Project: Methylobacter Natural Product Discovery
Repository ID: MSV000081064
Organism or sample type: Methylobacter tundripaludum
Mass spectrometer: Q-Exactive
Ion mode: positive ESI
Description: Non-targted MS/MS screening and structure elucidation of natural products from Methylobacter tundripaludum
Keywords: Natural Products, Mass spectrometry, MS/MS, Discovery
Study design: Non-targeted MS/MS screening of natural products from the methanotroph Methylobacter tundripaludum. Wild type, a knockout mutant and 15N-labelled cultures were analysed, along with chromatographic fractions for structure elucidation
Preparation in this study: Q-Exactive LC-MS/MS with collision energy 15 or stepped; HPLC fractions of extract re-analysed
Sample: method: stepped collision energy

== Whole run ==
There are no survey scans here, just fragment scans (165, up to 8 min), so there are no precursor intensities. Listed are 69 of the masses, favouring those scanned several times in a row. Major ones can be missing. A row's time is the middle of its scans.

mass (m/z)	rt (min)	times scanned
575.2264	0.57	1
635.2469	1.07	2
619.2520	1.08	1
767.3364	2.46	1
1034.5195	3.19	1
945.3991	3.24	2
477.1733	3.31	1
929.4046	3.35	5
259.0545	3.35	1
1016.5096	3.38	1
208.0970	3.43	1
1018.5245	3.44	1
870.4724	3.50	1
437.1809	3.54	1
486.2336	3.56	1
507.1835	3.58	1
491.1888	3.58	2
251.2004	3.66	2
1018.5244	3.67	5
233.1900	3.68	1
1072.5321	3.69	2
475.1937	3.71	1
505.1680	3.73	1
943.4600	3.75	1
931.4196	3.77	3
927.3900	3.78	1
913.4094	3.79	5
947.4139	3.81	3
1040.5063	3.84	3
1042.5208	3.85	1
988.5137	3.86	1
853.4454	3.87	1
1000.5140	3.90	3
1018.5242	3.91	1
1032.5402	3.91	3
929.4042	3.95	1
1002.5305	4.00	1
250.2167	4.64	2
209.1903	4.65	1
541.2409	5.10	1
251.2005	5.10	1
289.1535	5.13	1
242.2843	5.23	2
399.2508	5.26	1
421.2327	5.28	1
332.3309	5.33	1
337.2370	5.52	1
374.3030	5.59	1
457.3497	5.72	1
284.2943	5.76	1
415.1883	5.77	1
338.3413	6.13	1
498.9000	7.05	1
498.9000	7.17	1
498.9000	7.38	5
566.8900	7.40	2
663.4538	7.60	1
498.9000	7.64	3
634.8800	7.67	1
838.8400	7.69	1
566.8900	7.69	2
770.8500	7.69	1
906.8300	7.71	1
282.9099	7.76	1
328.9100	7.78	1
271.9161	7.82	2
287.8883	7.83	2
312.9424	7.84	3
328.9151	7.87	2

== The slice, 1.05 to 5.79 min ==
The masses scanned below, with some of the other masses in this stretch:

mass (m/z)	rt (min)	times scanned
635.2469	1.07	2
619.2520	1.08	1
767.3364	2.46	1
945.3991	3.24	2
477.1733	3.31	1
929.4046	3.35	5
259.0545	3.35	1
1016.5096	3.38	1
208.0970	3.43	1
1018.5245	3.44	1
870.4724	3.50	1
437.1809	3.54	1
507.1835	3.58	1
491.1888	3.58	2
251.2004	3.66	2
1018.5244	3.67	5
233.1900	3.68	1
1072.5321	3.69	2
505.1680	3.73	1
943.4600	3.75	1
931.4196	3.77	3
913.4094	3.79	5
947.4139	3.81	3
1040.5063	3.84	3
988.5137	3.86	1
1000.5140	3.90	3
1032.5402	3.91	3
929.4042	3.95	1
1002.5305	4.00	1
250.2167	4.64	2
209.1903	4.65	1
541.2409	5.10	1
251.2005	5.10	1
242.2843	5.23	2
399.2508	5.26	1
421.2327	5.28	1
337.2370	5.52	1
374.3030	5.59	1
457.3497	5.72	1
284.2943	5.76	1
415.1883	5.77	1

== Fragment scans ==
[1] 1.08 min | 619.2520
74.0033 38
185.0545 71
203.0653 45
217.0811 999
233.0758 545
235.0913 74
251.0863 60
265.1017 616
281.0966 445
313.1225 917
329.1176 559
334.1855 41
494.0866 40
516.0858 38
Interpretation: Tentative formulas, best first: C27H43N2O12S+ 0.09. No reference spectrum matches.

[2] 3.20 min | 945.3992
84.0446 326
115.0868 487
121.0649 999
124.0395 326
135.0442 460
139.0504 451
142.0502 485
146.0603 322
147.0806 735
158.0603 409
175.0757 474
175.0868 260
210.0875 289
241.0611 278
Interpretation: Ion formula probably C46H57N8O14+.
Assigned peaks:
m/z 84.0446 C4H6NO+
m/z 115.0868 C5H11N2O+
m/z 121.0649 C8H9O+
m/z 124.0395 C6H6NO2+
m/z 135.0442 C8H7O2+
m/z 139.0504 C6H7N2O2+
m/z 142.0502 C6H8NO3+
m/z 146.0603 C9H8NO+
m/z 147.0806 C10H11O+
m/z 158.0603 C10H8NO+
m/z 175.0757 C11H11O2+
m/z 175.0868 C10H11N2O+
m/z 210.0875 C9H12N3O3+
m/z 241.0611 C13H9N2O3+

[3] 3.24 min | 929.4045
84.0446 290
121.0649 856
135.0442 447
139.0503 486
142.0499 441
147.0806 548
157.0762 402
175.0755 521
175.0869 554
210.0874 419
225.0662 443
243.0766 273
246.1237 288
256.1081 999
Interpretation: Ion formula probably C46H57N8O13+. Another ion of the same compound would help confirm this.
Assigned peaks:
m/z 84.0446 C4H6NO+
m/z 121.0649 C8H9O+
m/z 135.0442 C8H7O2+
m/z 139.0503 C6H7N2O2+
m/z 142.0499 C6H8NO3+
m/z 147.0806 C10H11O+
m/z 157.0762 C10H9N2+
m/z 175.0755 C11H11O2+
m/z 175.0869 C10H11N2O+
m/z 210.0874 C9H12N3O3+
m/z 225.0662 C13H9N2O2+
m/z 243.0766 C13H11N2O3+
m/z 246.1237 C13H16N3O2+
m/z 256.1081 C14H14N3O2+

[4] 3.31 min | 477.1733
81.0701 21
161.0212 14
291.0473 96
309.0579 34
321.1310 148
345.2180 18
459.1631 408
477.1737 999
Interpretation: Ion C22H30NaO10+, likely [M+Na]+ of C22H30O10; structure open.
Assigned peaks:
m/z 81.0701 C6H9+
m/z 291.0473 C12H12NaO7+
m/z 309.0579 C12H14NaO8+
m/z 321.1310 C15H22NaO6+
m/z 459.1631 C22H28NaO9+ loss of H2O
m/z 477.1737 C22H30NaO10+ precursor

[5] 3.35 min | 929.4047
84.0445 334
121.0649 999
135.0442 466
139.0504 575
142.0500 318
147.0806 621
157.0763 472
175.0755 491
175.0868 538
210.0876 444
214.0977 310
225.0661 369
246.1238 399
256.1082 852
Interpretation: Ion formula probably C46H57N8O13+. Another ion of the same compound would help confirm this.
Assigned peaks:
m/z 84.0445 C4H6NO+
m/z 121.0649 C8H9O+
m/z 135.0442 C8H7O2+
m/z 139.0504 C6H7N2O2+
m/z 142.0500 C6H8NO3+
m/z 147.0806 C10H11O+
m/z 157.0763 C10H9N2+
m/z 175.0755 C11H11O2+
m/z 175.0868 C10H11N2O+
m/z 210.0876 C9H12N3O3+
m/z 214.0977 C12H12N3O+
m/z 225.0661 C13H9N2O2+
m/z 246.1238 C13H16N3O2+
m/z 256.1082 C14H14N3O2+

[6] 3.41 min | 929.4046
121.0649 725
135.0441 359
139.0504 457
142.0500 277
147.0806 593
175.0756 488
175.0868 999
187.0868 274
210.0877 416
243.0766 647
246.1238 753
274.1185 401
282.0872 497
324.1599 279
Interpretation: Ion formula probably C46H57N8O13+. A better scan would help confirm this.
Assigned peaks:
m/z 121.0649 C8H9O+
m/z 135.0441 C8H7O2+
m/z 139.0504 C6H7N2O2+
m/z 142.0500 C6H8NO3+
m/z 147.0806 C10H11O+
m/z 175.0756 C11H11O2+
m/z 175.0868 C10H11N2O+
m/z 187.0868 C11H11N2O+
m/z 210.0877 C9H12N3O3+
m/z 243.0766 C13H11N2O3+
m/z 246.1238 C13H16N3O2+
m/z 274.1185 C14H16N3O3+
m/z 282.0872 C15H12N3O3+
m/z 324.1599 C20H22NO3+

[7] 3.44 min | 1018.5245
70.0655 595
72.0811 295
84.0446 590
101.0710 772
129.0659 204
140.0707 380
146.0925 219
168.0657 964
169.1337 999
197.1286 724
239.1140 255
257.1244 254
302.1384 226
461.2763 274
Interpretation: Low-mass fragments fit 169.1337 C9H17N2O+, 168.0657 C8H10NO3+, 140.0707 C7H10NO2+, 129.0659 C5H9N2O2+, 101.0710 C4H9N2O+, 84.0446 C4H6NO+, 72.0811 C4H10N+, 70.0655 C4H8N+. No confident formula. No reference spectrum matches.

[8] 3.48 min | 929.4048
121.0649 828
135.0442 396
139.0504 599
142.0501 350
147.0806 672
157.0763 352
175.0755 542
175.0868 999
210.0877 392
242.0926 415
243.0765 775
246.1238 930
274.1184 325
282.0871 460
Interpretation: Ion C46H57N8O13+, likely [M+H]+ of C46H56N8O13; structure open. A better scan would help confirm this.
Assigned peaks:
m/z 121.0649 C8H9O+
m/z 135.0442 C8H7O2+
m/z 139.0504 C6H7N2O2+
m/z 142.0501 C6H8NO3+
m/z 147.0806 C10H11O+
m/z 157.0763 C10H9N2+
m/z 175.0755 C11H11O2+
m/z 175.0868 C10H11N2O+
m/z 210.0877 C9H12N3O3+
m/z 242.0926 C13H12N3O2+
m/z 243.0765 C13H11N2O3+
m/z 246.1238 C13H16N3O2+
m/z 274.1184 C14H16N3O3+
m/z 282.0871 C15H12N3O3+

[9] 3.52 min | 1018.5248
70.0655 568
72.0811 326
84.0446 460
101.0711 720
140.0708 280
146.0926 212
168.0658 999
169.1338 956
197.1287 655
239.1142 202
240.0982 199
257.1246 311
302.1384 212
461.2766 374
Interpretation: Low-mass fragments fit 169.1338 C9H17N2O+, 168.0658 C8H10NO3+, 140.0708 C7H10NO2+, 101.0711 C4H9N2O+, 84.0446 C4H6NO+, 72.0811 C4H10N+, 70.0655 C4H8N+. No confident formula. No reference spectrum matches.

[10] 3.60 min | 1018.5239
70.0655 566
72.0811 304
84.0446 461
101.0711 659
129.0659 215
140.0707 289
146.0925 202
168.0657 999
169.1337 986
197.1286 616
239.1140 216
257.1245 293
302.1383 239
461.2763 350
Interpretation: Low-mass fragments fit 169.1337 C9H17N2O+, 168.0657 C8H10NO3+, 140.0707 C7H10NO2+, 129.0659 C5H9N2O2+, 101.0711 C4H9N2O+, 84.0446 C4H6NO+, 72.0811 C4H10N+, 70.0655 C4H8N+. No confident formula. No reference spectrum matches.

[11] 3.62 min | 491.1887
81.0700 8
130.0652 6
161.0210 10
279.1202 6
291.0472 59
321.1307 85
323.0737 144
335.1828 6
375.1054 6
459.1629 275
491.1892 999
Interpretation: Ion C23H32NaO10+, likely [M+Na]+ of C23H32O10; structure open.
Assigned peaks:
m/z 291.0472 C12H12NaO7+
m/z 321.1307 C15H22NaO6+
m/z 323.0737 C13H16NaO8+
m/z 459.1629 C22H28NaO9+ loss of CH4O
m/z 491.1892 C23H32NaO10+ precursor

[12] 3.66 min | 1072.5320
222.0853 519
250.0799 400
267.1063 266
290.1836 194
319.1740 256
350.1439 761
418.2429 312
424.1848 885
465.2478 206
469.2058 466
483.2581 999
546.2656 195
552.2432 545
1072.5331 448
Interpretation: No confident formula. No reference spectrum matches.

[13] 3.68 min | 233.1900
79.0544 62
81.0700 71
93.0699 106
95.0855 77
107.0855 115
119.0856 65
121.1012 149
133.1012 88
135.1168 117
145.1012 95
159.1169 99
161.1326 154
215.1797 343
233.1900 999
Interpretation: The ion is C16H25O+.
Assigned peaks:
m/z 79.0544 C6H7+
m/z 81.0700 C6H9+
m/z 93.0699 C7H9+
m/z 95.0855 C7H11+
m/z 107.0855 C8H11+
m/z 119.0856 C9H11+
m/z 121.1012 C9H13+
m/z 133.1012 C10H13+
m/z 135.1168 C10H15+ loss of C6H10O
m/z 145.1012 C11H13+ loss of C5H12O
m/z 159.1169 C12H15+ loss of C4H10O
m/z 161.1326 C12H17+ loss of C4H8O
m/z 215.1797 C16H23+ loss of H2O
m/z 233.1900 C16H25O+ precursor

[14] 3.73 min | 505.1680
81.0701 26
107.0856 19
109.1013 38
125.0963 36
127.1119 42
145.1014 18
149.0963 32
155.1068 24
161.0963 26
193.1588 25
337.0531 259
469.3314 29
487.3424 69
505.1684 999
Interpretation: Ion formula probably C23H30NaO11+.
Assigned peaks:
m/z 81.0701 C6H9+
m/z 107.0856 C8H11+
m/z 109.1013 C8H13+
m/z 125.0963 C8H13O+
m/z 127.1119 C8H15O+
m/z 145.1014 C11H13+
m/z 149.0963 C10H13O+
m/z 155.1068 C9H15O2+
m/z 161.0963 C11H13O+
m/z 193.1588 C13H21O+
m/z 337.0531 C13H14NaO9+
m/z 505.1684 C23H30NaO11+ precursor

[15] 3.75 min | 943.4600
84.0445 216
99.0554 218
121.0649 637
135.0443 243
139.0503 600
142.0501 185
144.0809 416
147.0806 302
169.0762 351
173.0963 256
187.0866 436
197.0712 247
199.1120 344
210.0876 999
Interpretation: Low-mass fragments fit 144.0809 C10H10N+, 142.0501 C6H8NO3+, 139.0503 C6H7N2O2+, 121.0649 C8H9O+, 99.0554 C4H7N2O+, 84.0445 C4H6NO+. No confident formula. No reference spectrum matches.

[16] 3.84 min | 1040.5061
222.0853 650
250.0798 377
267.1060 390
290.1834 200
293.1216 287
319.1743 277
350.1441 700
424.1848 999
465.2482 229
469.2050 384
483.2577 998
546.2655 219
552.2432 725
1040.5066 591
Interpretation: No confident formula. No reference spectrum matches.

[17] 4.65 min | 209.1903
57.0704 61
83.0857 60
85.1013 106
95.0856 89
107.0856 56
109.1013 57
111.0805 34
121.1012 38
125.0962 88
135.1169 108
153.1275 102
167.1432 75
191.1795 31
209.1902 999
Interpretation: The ion is C14H25O+.
Assigned peaks:
m/z 57.0704 C4H9+
m/z 83.0857 C6H11+
m/z 85.1013 C6H13+
m/z 95.0856 C7H11+
m/z 107.0856 C8H11+
m/z 109.1013 C8H13+
m/z 111.0805 C7H11O+ loss of C7H14
m/z 121.1012 C9H13+ loss of C5H12O
m/z 125.0962 C8H13O+ loss of C6H12
m/z 135.1169 C10H15+ loss of C4H10O
m/z 153.1275 C10H17O+ loss of C4H8
m/z 167.1432 C11H19O+ loss of C3H6
m/z 191.1795 C14H23+ loss of H2O
m/z 209.1902 C14H25O+ precursor

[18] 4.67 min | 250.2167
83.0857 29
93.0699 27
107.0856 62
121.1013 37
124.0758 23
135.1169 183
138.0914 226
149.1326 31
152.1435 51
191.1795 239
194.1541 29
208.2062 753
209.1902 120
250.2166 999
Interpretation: The ion is C16H28NO+.
Assigned peaks:
m/z 107.0856 C8H11+
m/z 121.1013 C9H13+
m/z 135.1169 C10H15+
m/z 138.0914 C8H12NO+
m/z 149.1326 C11H17+
m/z 152.1435 C10H18N+ loss of C6H10O
m/z 191.1795 C14H23+ loss of C2H5NO
m/z 208.2062 C14H26N+ loss of C2H2O
m/z 209.1902 C14H25O+ loss of C2H3N
m/z 250.2166 C16H28NO+ precursor

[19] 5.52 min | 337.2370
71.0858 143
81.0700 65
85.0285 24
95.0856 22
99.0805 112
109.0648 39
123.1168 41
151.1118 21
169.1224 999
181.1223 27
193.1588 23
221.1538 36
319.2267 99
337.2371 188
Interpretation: The ion is C20H33O4+.
Assigned peaks:
m/z 71.0858 C5H11+
m/z 81.0700 C6H9+
m/z 99.0805 C6H11O+
m/z 123.1168 C9H15+
m/z 169.1224 C10H17O2+
m/z 319.2267 C20H31O3+ loss of H2O
m/z 337.2371 C20H33O4+ precursor

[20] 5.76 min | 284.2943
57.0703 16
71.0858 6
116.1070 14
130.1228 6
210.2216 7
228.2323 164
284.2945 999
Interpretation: Ion C18H38NO+, likely [M+H]+ of C18H37NO; structure open. Class: Fatty Acyls.
Assigned peaks:
m/z 57.0703 C4H9+
m/z 116.1070 C6H14NO+
m/z 210.2216 C14H28N+ loss of C4H10O
m/z 228.2323 C14H30NO+ loss of C4H8
m/z 284.2945 C18H38NO+ precursor

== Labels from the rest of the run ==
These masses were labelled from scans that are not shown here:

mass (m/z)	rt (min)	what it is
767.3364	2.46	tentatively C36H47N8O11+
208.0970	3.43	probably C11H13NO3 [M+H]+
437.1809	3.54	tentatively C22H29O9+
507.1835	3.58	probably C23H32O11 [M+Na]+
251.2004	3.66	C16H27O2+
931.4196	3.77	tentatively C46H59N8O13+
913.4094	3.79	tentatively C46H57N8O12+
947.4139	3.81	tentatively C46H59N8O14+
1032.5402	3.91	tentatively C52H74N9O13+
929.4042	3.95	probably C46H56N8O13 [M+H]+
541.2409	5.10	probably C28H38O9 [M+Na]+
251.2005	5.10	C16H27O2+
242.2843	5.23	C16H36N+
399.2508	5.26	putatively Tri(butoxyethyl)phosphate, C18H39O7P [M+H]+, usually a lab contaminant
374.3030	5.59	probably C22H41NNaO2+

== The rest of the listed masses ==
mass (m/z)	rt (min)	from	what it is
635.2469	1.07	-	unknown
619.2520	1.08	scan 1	unknown
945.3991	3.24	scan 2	tentatively C46H57N8O14+
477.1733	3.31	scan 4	probably C22H30O10 [M+Na]+
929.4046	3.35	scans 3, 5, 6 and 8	probably C46H56N8O13 [M+H]+
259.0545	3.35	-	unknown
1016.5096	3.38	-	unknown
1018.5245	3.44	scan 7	unknown
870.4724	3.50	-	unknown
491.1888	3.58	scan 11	probably C23H32O10 [M+Na]+
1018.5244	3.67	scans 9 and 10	unknown
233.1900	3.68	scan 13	C16H25O+
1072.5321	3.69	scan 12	unknown
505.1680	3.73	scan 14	tentatively C23H30NaO11+
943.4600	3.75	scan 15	unknown
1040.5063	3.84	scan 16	unknown
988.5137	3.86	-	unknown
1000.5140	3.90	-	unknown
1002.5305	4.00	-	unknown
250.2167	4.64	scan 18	C16H28NO+
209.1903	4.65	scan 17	C14H25O+
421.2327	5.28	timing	probably [M+Na]+ of the molecule that gives 399.2508 (putatively Tri(butoxyethyl)phosphate), usually a lab contaminant
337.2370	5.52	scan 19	C20H33O4+
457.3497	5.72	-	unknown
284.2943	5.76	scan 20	probably C18H37NO [M+H]+
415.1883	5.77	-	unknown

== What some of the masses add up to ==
- At 5.26 min, 2 masses probably come from one molecule, putatively Tri(butoxyethyl)phosphate (C18H39O7P), usually a lab contaminant: 399.2508 [M+H]+ and 421.2327 [M+Na]+.